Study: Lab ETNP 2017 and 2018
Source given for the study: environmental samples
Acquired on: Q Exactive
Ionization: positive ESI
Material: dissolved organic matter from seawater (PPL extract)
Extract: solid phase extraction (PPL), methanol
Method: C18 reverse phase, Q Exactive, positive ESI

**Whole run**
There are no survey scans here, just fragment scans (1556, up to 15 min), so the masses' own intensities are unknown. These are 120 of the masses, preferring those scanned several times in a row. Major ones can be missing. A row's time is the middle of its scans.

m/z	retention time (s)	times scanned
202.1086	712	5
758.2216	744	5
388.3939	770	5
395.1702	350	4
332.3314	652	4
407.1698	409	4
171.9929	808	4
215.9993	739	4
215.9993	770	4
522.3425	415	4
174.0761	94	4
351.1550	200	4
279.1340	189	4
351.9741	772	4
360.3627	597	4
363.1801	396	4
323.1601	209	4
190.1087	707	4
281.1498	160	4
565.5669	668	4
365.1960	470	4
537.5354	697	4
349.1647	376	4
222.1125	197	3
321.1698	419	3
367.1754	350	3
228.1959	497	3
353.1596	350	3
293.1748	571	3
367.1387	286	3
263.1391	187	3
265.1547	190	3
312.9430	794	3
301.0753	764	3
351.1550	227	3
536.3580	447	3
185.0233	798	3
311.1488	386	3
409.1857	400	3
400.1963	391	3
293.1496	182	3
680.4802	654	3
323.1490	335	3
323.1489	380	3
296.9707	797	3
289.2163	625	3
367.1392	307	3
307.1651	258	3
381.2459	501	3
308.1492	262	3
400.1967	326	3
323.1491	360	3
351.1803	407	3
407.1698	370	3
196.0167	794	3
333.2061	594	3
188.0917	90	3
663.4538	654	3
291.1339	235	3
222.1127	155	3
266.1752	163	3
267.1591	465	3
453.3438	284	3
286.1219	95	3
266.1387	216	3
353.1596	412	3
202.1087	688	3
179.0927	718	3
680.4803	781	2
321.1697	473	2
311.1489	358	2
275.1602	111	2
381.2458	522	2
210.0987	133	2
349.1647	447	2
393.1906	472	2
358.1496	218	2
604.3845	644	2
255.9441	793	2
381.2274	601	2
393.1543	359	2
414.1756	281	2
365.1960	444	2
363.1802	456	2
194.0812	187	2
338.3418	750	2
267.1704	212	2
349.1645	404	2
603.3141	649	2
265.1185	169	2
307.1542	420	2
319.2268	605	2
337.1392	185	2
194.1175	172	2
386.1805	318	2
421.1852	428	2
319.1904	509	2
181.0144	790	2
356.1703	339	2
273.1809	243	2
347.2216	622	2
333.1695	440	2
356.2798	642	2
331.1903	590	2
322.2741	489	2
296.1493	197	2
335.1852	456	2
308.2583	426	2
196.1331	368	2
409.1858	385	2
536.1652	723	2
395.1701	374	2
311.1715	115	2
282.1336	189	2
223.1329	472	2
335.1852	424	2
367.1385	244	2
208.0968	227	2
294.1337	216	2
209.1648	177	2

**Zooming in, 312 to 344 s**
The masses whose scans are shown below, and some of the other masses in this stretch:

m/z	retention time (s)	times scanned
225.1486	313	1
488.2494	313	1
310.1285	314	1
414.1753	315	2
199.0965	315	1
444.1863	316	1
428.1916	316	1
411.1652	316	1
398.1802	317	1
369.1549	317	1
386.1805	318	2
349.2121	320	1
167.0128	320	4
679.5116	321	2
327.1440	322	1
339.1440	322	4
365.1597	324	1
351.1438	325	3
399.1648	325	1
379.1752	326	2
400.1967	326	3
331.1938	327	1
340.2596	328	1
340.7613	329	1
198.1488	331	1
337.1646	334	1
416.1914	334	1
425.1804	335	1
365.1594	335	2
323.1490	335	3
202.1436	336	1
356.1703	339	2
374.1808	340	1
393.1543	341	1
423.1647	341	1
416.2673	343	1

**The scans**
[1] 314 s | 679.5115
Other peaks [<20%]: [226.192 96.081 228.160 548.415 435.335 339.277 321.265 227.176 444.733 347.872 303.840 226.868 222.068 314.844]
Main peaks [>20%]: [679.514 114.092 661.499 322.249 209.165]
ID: Ion formula C36H67N6O6+; adduct and structure open. Estimated probability 0.90.
Annotated peaks:
  m/z 96.081 C6H10N+
  m/z 114.092 C6H12NO+
  m/z 209.165 C12H21N2O+
  m/z 222.068 C15H10O2+•
  m/z 226.192 C12H24N3O+
  m/z 227.176 C12H23N2O2+
  m/z 228.160 C12H22NO3+
  m/z 321.265 C18H33N4O+
  m/z 322.249 C18H32N3O2+
  m/z 339.277 C18H35N4O2+
  m/z 435.335 C26H45NO4+•
  m/z 679.514 C36H67N6O6+ precursor

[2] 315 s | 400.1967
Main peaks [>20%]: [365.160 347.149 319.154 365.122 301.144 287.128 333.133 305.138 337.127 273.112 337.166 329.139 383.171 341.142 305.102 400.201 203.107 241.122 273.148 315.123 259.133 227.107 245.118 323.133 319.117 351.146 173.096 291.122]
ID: Likely formula C19H26O8 ([M+NH4]+, ion C19H30NO8+). Estimated probability 0.94.
Annotated peaks:
  m/z 173.096 C12H13O+
  m/z 203.107 C13H15O2+
  m/z 241.122 C16H17O2+
  m/z 259.133 C16H19O3+
  m/z 273.112 C16H17O4+
  m/z 273.148 C17H21O3+
  m/z 287.128 C17H19O4+
  m/z 291.122 C16H19O5+
  m/z 301.144 C18H21O4+
  m/z 305.102 C16H17O6+
  m/z 305.138 C17H21O5+
  m/z 315.123 C18H19O5+
  m/z 319.117 C17H19O6+
  m/z 319.154 C18H23O5+
  m/z 329.139 C19H21O5+
  m/z 333.133 C18H21O6+
  m/z 347.149 C19H23O6+ (2 H2O + NH3 lost)
  m/z 365.160 C19H25O7+ (H2O + NH3 lost)
  m/z 383.171 C19H27O8+ (NH3 lost)
  m/z 400.201 C19H30NO8+ precursor

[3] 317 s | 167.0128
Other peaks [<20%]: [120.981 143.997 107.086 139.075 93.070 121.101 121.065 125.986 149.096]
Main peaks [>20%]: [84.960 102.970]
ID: Likely inorganic or metal-containing ion. Estimated probability 0.80.

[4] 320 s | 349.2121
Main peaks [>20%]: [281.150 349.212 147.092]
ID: Tentative composition C19H29N2O4+. Estimated probability 0.58.
Annotated peaks:
  m/z 147.092 C9H11N2+
  m/z 281.150 C14H21N2O4+ (C5H8 lost)
  m/z 349.212 C19H29N2O4+ precursor

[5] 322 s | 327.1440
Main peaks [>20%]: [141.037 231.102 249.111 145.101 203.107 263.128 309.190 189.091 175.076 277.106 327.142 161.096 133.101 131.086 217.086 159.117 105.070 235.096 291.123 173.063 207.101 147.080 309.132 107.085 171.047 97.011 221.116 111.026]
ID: Likely formula C16H22O7 ([M+H]+, ion C16H23O7+). Estimated probability 0.89.
Annotated peaks:
  m/z 105.070 C8H9+
  m/z 107.085 C8H11+
  m/z 131.086 C10H11+
  m/z 133.101 C10H13+
  m/z 145.101 C11H13+
  m/z 147.080 C10H11O+
  m/z 159.117 C12H15+
  m/z 161.096 C11H13O+
  m/z 175.076 C11H11O2+
  m/z 189.091 C12H13O2+
  m/z 203.107 C13H15O2+
  m/z 207.101 C12H15O3+
  m/z 217.086 C13H13O3+
  m/z 231.102 C14H15O3+
  m/z 235.096 C13H15O4+ (C3H8O3 lost)
  m/z 263.128 C15H19O4+ (CH2O2 + H2O lost)
  m/z 291.123 C16H19O5+ (2 H2O lost)
  m/z 327.142 C16H23O7+ precursor

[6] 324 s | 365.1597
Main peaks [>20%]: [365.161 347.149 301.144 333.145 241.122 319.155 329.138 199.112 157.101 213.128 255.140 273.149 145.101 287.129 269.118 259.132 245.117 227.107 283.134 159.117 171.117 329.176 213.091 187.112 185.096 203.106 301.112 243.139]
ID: Likely formula C19H24O7 ([M+H]+, ion C19H25O7+). Estimated probability 0.93.
Annotated peaks:
  m/z 145.101 C11H13+
  m/z 157.101 C12H13+
  m/z 159.117 C12H15+
  m/z 171.117 C13H15+
  m/z 185.096 C13H13O+
  m/z 187.112 C13H15O+
  m/z 199.112 C14H15O+
  m/z 203.106 C13H15O2+
  m/z 213.091 C14H13O2+
  m/z 213.128 C15H17O+
  m/z 227.107 C15H15O2+
  m/z 241.122 C16H17O2+
  m/z 243.139 C16H19O2+
  m/z 245.117 C15H17O3+
  m/z 259.132 C16H19O3+
  m/z 269.118 C17H17O3+
  m/z 273.149 C17H21O3+ (C2H4O4 lost)
  m/z 283.134 C18H19O3+
  m/z 287.129 C17H19O4+ (C2H6O3 lost)
  m/z 301.144 C18H21O4+ (CH2O2 + H2O lost)
  m/z 319.155 C18H23O5+ (CH2O2 lost)
  m/z 329.138 C19H21O5+ (2 H2O lost)
  m/z 347.149 C19H23O6+ (H2O lost)
  m/z 365.161 C19H25O7+ precursor

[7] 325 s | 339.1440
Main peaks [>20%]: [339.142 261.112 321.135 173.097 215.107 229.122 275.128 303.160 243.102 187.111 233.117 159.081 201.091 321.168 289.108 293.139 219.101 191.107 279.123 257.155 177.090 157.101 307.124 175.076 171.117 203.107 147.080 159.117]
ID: Ion formula C17H23O7+; adduct and structure open. Estimated probability 1.00.
Annotated peaks:
  m/z 147.080 C10H11O+
  m/z 157.101 C12H13+
  m/z 159.081 C11H11O+
  m/z 159.117 C12H15+
  m/z 171.117 C13H15+
  m/z 173.097 C12H13O+
  m/z 175.076 C11H11O2+
  m/z 177.090 C11H13O2+
  m/z 187.111 C13H15O+
  m/z 191.107 C12H15O2+
  m/z 201.091 C13H13O2+
  m/z 203.107 C13H15O2+
  m/z 215.107 C14H15O2+
  m/z 219.101 C13H15O3+
  m/z 229.122 C15H17O2+
  m/z 233.117 C14H17O3+
  m/z 243.102 C15H15O3+
  m/z 261.112 C15H17O4+ (C2H6O3 lost)
  m/z 275.128 C16H19O4+ (CH2O2 + H2O lost)
  m/z 279.123 C15H19O5+ (C2H4O2 lost)
  m/z 289.108 C16H17O5+
  m/z 293.139 C16H21O5+ (CH2O2 lost)
  m/z 339.142 C17H23O7+ precursor

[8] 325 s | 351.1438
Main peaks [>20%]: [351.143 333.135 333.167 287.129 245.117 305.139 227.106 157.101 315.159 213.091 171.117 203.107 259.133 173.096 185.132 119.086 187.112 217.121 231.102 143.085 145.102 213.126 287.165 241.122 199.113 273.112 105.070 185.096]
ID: Likely formula C18H22O7 ([M+H]+, ion C18H23O7+). Estimated probability 0.71.
Annotated peaks:
  m/z 105.070 C8H9+
  m/z 119.086 C9H11+
  m/z 143.085 C11H11+
  m/z 145.102 C11H13+
  m/z 157.101 C12H13+
  m/z 171.117 C13H15+
  m/z 173.096 C12H13O+
  m/z 185.096 C13H13O+
  m/z 185.132 C14H17+
  m/z 187.112 C13H15O+
  m/z 199.113 C14H15O+
  m/z 203.107 C13H15O2+
  m/z 213.091 C14H13O2+
  m/z 227.106 C15H15O2+
  m/z 231.102 C14H15O3+
  m/z 241.122 C16H17O2+
  m/z 245.117 C15H17O3+
  m/z 259.133 C16H19O3+ (C2H4O4 lost)
  m/z 273.112 C16H17O4+ (C2H6O3 lost)
  m/z 287.129 C17H19O4+ (CH2O2 + H2O lost)
  m/z 305.139 C17H21O5+ (CH2O2 lost)
  m/z 351.143 C18H23O7+ precursor
Possible structures for C18H22O7 [M+H]+ (probability):
  6% CC1C(=O)OC2CC34C5CC(C(C)(C)C)C3C(=O)OC4(C(=O)O5)C21O
  4% CC(O)C1OC(=O)C=C2C3(C)C(O)CCC4(C)C(=O)OC(C43)C3OC213
  90% not listed

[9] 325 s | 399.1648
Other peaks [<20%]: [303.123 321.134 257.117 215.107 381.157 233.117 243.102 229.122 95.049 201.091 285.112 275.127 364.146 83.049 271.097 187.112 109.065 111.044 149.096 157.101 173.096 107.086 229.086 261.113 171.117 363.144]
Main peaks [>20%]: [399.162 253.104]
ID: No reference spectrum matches. No confident formula. Mass differences fit 2 H2O to 363.144. Low-mass fragments fit 171.117 C13H15+, 157.101 C12H13+, 149.096 C10H13O+, 111.044 C6H7O2+, 109.065 C7H9O+, 107.086 C8H11+, 95.049 C6H7O+, 83.049 C5H7O+.

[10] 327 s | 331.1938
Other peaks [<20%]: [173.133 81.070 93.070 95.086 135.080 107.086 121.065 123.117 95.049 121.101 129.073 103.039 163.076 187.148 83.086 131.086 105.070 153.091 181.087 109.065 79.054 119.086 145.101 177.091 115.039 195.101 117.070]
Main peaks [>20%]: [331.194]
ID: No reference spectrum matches. Candidate ion formulas, none certain: C17H31O4S+, score 0.70. If right, neutral C17H30O4S, [M+H]+. Under C17H31O4S+: peaks explained: 195.101 C11H15O3+, 187.148 C14H19+, 181.087 C10H13O3+, 177.091 C11H13O2+, 173.133 C13H17+, 163.076 C10H11O2+, 153.091 C9H13O2+, 145.101 C11H13+, 135.080 C9H11O+, 131.086 C10H11+, 129.073 C7H13S+, 123.117 C9H15+, 121.101 C9H13+, 121.065 C8H9O+, 119.086 C9H11+, 117.070 C9H9+, 115.039 C5H7O3+, 109.065 C7H9O+, 107.086 C8H11+, 105.070 C8H9+, 103.039 C4H7O3+, 95.086 C7H11+, 95.049 C6H7O+, 93.070 C7H9+, 83.086 C6H11+, 81.070 C6H9+, 79.054 C6H7+.

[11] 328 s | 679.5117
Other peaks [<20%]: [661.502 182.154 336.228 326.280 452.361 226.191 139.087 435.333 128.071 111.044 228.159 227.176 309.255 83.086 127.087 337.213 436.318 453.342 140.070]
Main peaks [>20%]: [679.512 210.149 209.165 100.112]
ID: [M+H]+ of C36H66N6O6; a weak lead is O=C1CCCCC(=O)NCCCCCCNC(=O)CCCCC(=O)NCCCCCCNC(=O)CCCCC(=O)NCCCCCCN1 or something close to it. Estimated probability 0.51. Class: Lactams.
Annotated peaks:
  m/z 83.086 C6H11+
  m/z 100.112 C6H14N+
  m/z 111.044 C6H7O2+
  m/z 127.087 C6H11N2O+
  m/z 128.071 C6H10NO2+
  m/z 139.087 C7H11N2O+
  m/z 140.070 C7H10NO2+
  m/z 182.154 C11H20NO+
  m/z 209.165 C12H21N2O+
  m/z 210.149 C12H20NO2+
  m/z 226.191 C12H24N3O+
  m/z 227.176 C12H23N2O2+
  m/z 228.159 C12H22NO3+
  m/z 309.255 C18H33N2O2+
  m/z 326.280 C18H36N3O2+
  m/z 336.228 C18H30N3O3+
  m/z 337.213 C18H29N2O4+
  m/z 435.333 C24H43N4O3+
  m/z 436.318 C24H42N3O4+
  m/z 661.502 C36H65N6O5+ (H2O lost)
  m/z 679.512 C36H67N6O6+ precursor
Possible structures for C36H66N6O6 [M+H]+ (probability):
  35% O=C1CCCCC(=O)NCCCCCCNC(=O)CCCCC(=O)NCCCCCCNC(=O)CCCCC(=O)NCCCCCCN1
  65% not listed

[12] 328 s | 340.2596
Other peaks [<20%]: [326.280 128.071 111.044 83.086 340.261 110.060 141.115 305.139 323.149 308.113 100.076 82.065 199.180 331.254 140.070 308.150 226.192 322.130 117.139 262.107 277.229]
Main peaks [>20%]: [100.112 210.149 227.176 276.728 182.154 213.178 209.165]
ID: Tentative composition C18H34N3O3+. Estimated probability 0.50.
Annotated peaks:
  m/z 82.065 C5H8N+
  m/z 83.086 C6H11+
  m/z 100.076 C5H10NO+
  m/z 100.112 C6H14N+
  m/z 110.060 C6H8NO+
  m/z 111.044 C6H7O2+
  m/z 117.139 C6H17N2+
  m/z 128.071 C6H10NO2+
  m/z 140.070 C7H10NO2+
  m/z 182.154 C11H20NO+
  m/z 199.180 C11H23N2O+
  m/z 209.165 C12H21N2O+
  m/z 210.149 C12H20NO2+
  m/z 226.192 C12H24N3O+
  m/z 227.176 C12H23N2O2+
  m/z 340.261 C18H34N3O3+ precursor

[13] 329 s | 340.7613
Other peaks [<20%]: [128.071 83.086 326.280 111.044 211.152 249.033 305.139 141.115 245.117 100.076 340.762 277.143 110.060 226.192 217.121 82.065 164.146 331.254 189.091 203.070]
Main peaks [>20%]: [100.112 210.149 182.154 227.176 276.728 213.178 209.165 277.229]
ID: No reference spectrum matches. No confident formula. Low-mass fragments fit 128.071 C6H10NO2+, 111.044 C6H7O2+, 110.060 C6H8NO+, 100.112 C6H14N+, 100.076 C5H10NO+, 83.086 C6H11+, 82.065 C5H8N+.

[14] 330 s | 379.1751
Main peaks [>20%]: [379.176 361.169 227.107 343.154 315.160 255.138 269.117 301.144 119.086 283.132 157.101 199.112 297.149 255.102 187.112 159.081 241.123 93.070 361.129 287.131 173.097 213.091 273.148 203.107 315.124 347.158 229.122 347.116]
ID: Likely formula C20H26O7 ([M+H]+, ion C20H27O7+). Estimated probability 0.92.
Annotated peaks:
  m/z 93.070 C7H9+
  m/z 119.086 C9H11+
  m/z 157.101 C12H13+
  m/z 159.081 C11H11O+
  m/z 173.097 C12H13O+
  m/z 187.112 C13H15O+
  m/z 199.112 C14H15O+
  m/z 203.107 C13H15O2+
  m/z 213.091 C14H13O2+
  m/z 227.107 C15H15O2+
  m/z 229.122 C15H17O2+
  m/z 241.123 C16H17O2+
  m/z 255.138 C17H19O2+
  m/z 269.117 C17H17O3+
  m/z 273.148 C17H21O3+
  m/z 283.132 C18H19O3+
  m/z 297.149 C19H21O3+
  m/z 301.144 C18H21O4+ (C2H6O3 lost)
  m/z 315.160 C19H23O4+ (CH2O2 + H2O lost)
  m/z 343.154 C20H23O5+ (2 H2O lost)
  m/z 379.176 C20H27O7+ precursor
Possible structures for C20H26O7 [M+H]+ (probability):
  15% Chaparrinone, CC1=CC(=O)C(O)C2(C)C1CC1OC(=O)CC3C(C)C(O)C4(O)OCC13C42
  6% Triptriolide, CC(C)C1(O)C(O)C2OC23C2(C)CCC4=C(COC4=O)C2CC2OC23C1O
  79% not listed

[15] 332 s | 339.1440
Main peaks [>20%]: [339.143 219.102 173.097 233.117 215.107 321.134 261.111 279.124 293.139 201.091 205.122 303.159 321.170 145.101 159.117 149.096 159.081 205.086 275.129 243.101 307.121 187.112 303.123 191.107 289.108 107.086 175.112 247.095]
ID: Ion formula C17H23O7+; adduct and structure open. Estimated probability 1.00.
Annotated peaks:
  m/z 107.086 C8H11+
  m/z 145.101 C11H13+
  m/z 149.096 C10H13O+
  m/z 159.081 C11H11O+
  m/z 159.117 C12H15+
  m/z 173.097 C12H13O+
  m/z 175.112 C12H15O+
  m/z 187.112 C13H15O+
  m/z 191.107 C12H15O2+
  m/z 201.091 C13H13O2+
  m/z 205.086 C12H13O3+
  m/z 205.122 C13H17O2+
  m/z 215.107 C14H15O2+
  m/z 219.102 C13H15O3+
  m/z 233.117 C14H17O3+
  m/z 243.101 C15H15O3+
  m/z 279.124 C15H19O5+ (C2H4O2 lost)
  m/z 289.108 C16H17O5+
  m/z 293.139 C16H21O5+ (CH2O2 lost)
  m/z 303.123 C17H19O5+ (2 H2O lost)
  m/z 321.134 C17H21O6+ (H2O lost)
  m/z 339.143 C17H23O7+ precursor

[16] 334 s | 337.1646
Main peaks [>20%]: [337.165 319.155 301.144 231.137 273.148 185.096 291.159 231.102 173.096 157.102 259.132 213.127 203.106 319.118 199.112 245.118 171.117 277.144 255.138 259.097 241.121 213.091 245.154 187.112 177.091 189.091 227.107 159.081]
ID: Likely formula C18H24O6 ([M+H]+, ion C18H25O6+). Estimated probability 0.93.
Annotated peaks:
  m/z 157.102 C12H13+
  m/z 159.081 C11H11O+
  m/z 171.117 C13H15+
  m/z 173.096 C12H13O+
  m/z 177.091 C11H13O2+
  m/z 185.096 C13H13O+
  m/z 187.112 C13H15O+
  m/z 189.091 C12H13O2+
  m/z 199.112 C14H15O+
  m/z 213.127 C15H17O+
  m/z 227.107 C15H15O2+
  m/z 231.102 C14H15O3+
  m/z 231.137 C15H19O2+
  m/z 245.118 C15H17O3+ (C3H8O3 lost)
  m/z 245.154 C16H21O2+ (C2H4O4 lost)
  m/z 255.138 C17H19O2+
  m/z 259.097 C15H15O4+
  m/z 259.132 C16H19O3+ (C2H6O3 lost)
  m/z 273.148 C17H21O3+ (CH2O2 + H2O lost)
  m/z 277.144 C16H21O4+ (C2H4O2 lost)
  m/z 291.159 C17H23O4+ (CH2O2 lost)
  m/z 301.144 C18H21O4+ (2 H2O lost)
  m/z 319.155 C18H23O5+ (H2O lost)
  m/z 337.165 C18H25O6+ precursor

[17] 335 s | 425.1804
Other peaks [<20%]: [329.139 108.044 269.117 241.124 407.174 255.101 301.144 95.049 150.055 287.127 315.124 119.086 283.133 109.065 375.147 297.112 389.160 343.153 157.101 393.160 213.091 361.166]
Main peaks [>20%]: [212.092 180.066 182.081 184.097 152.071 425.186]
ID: Ion formula C21H29O9+; adduct and structure open. This scan alone may not settle the call. Some main peaks are unassigned, so the spectrum may be mixed.

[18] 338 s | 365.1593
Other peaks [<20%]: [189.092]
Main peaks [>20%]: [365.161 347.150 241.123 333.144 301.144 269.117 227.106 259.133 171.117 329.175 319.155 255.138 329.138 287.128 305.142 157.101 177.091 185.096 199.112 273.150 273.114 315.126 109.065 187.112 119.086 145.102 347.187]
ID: Likely formula C19H24O7 ([M+H]+, ion C19H25O7+). Estimated probability 0.84.
Annotated peaks:
  m/z 109.065 C7H9O+
  m/z 119.086 C9H11+
  m/z 145.102 C11H13+
  m/z 157.101 C12H13+
  m/z 171.117 C13H15+
  m/z 177.091 C11H13O2+
  m/z 185.096 C13H13O+
  m/z 187.112 C13H15O+
  m/z 189.092 C12H13O2+
  m/z 199.112 C14H15O+
  m/z 227.106 C15H15O2+
  m/z 241.123 C16H17O2+
  m/z 255.138 C17H19O2+
  m/z 259.133 C16H19O3+
  m/z 269.117 C17H17O3+
  m/z 273.150 C17H21O3+ (C2H4O4 lost)
  m/z 287.128 C17H19O4+ (C2H6O3 lost)
  m/z 301.144 C18H21O4+ (CH2O2 + H2O lost)
  m/z 319.155 C18H23O5+ (CH2O2 lost)
  m/z 329.138 C19H21O5+ (2 H2O lost)
  m/z 347.150 C19H23O6+ (H2O lost)
  m/z 365.161 C19H25O7+ precursor

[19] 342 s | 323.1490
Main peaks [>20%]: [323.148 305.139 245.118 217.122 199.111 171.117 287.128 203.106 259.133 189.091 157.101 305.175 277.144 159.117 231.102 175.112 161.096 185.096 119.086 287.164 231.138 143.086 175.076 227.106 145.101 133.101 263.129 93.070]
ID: Likely formula C17H22O6 ([M+H]+, ion C17H23O6+). Estimated probability 0.89.
Annotated peaks:
  m/z 93.070 C7H9+
  m/z 119.086 C9H11+
  m/z 133.101 C10H13+
  m/z 143.086 C11H11+
  m/z 145.101 C11H13+
  m/z 157.101 C12H13+
  m/z 159.117 C12H15+
  m/z 161.096 C11H13O+
  m/z 171.117 C13H15+
  m/z 175.076 C11H11O2+
  m/z 175.112 C12H15O+
  m/z 185.096 C13H13O+
  m/z 189.091 C12H13O2+
  m/z 199.111 C14H15O+
  m/z 203.106 C13H15O2+
  m/z 217.122 C14H17O2+
  m/z 227.106 C15H15O2+
  m/z 231.102 C14H15O3+ (C3H8O3 lost)
  m/z 231.138 C15H19O2+ (C2H4O4 lost)
  m/z 245.118 C15H17O3+ (C2H6O3 lost)
  m/z 259.133 C16H19O3+ (CH2O2 + H2O lost)
  m/z 277.144 C16H21O4+ (CH2O2 lost)
  m/z 287.128 C17H19O4+ (2 H2O lost)
  m/z 305.139 C17H21O5+ (H2O lost)
  m/z 323.148 C17H23O6+ precursor

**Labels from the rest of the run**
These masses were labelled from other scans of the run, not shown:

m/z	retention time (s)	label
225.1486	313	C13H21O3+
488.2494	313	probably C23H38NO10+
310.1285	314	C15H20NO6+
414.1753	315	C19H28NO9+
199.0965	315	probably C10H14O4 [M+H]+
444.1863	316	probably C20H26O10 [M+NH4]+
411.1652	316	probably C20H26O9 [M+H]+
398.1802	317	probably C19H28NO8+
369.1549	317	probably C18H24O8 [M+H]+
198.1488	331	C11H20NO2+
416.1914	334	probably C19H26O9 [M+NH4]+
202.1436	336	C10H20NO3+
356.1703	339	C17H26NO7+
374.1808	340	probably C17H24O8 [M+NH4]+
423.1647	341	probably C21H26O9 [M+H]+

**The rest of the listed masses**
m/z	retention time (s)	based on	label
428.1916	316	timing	probably [M+NH4]+ of the molecule that gives 411.1652 (C20H26O9)
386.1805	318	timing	probably [M+NH4]+ of the molecule that gives 369.1549 (C18H24O8)
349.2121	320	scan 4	tentatively C19H29N2O4+
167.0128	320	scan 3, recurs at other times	probably an inorganic or metal-containing ion (perhaps background, or a peak's tail)
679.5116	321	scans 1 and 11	tentatively O=C1CCCCC(=O)NCCCCCCNC(=O)CCCCC(=O)NCCCCCCNC(=O)CCCCC(=O)NCCCCCCN1 or an isomer, C36H66N6O6 [M+H]+, usually a lab contaminant
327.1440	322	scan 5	probably C16H22O7 [M+H]+
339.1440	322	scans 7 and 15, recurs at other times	C17H23O7+ (perhaps background, or a peak's tail)
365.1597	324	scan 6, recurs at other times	probably C19H24O7 [M+H]+ (perhaps background, or a peak's tail)
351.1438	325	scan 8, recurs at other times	probably C18H22O7 [M+H]+ (perhaps background, or a peak's tail)
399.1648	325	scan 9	unassigned
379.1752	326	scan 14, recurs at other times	probably C20H26O7 [M+H]+ (perhaps background, or a peak's tail)
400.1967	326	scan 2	probably C19H26O8 [M+NH4]+
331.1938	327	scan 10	unassigned
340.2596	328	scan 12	tentatively C18H34N3O3+
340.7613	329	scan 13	unassigned
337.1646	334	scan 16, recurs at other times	probably C18H24O6 [M+H]+ (perhaps background, or a peak's tail)
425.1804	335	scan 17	probably C21H29O9+ (the spectrum may be mixed)
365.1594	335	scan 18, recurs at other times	probably C19H24O7 [M+H]+ (perhaps background, or a peak's tail)
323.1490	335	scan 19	probably C17H22O6 [M+H]+
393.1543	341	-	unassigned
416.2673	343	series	likely an ethoxylated polymer, in a series 44.026 Da apart in neutral mass

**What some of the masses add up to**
- At 316 s, 2 masses probably come from one molecule, C20H26O9: 411.1652 [M+H]+ and 428.1916 [M+NH4]+.
- At 317 s, 2 masses probably come from one molecule, C18H24O8: 369.1549 [M+H]+ and 386.1805 [M+NH4]+.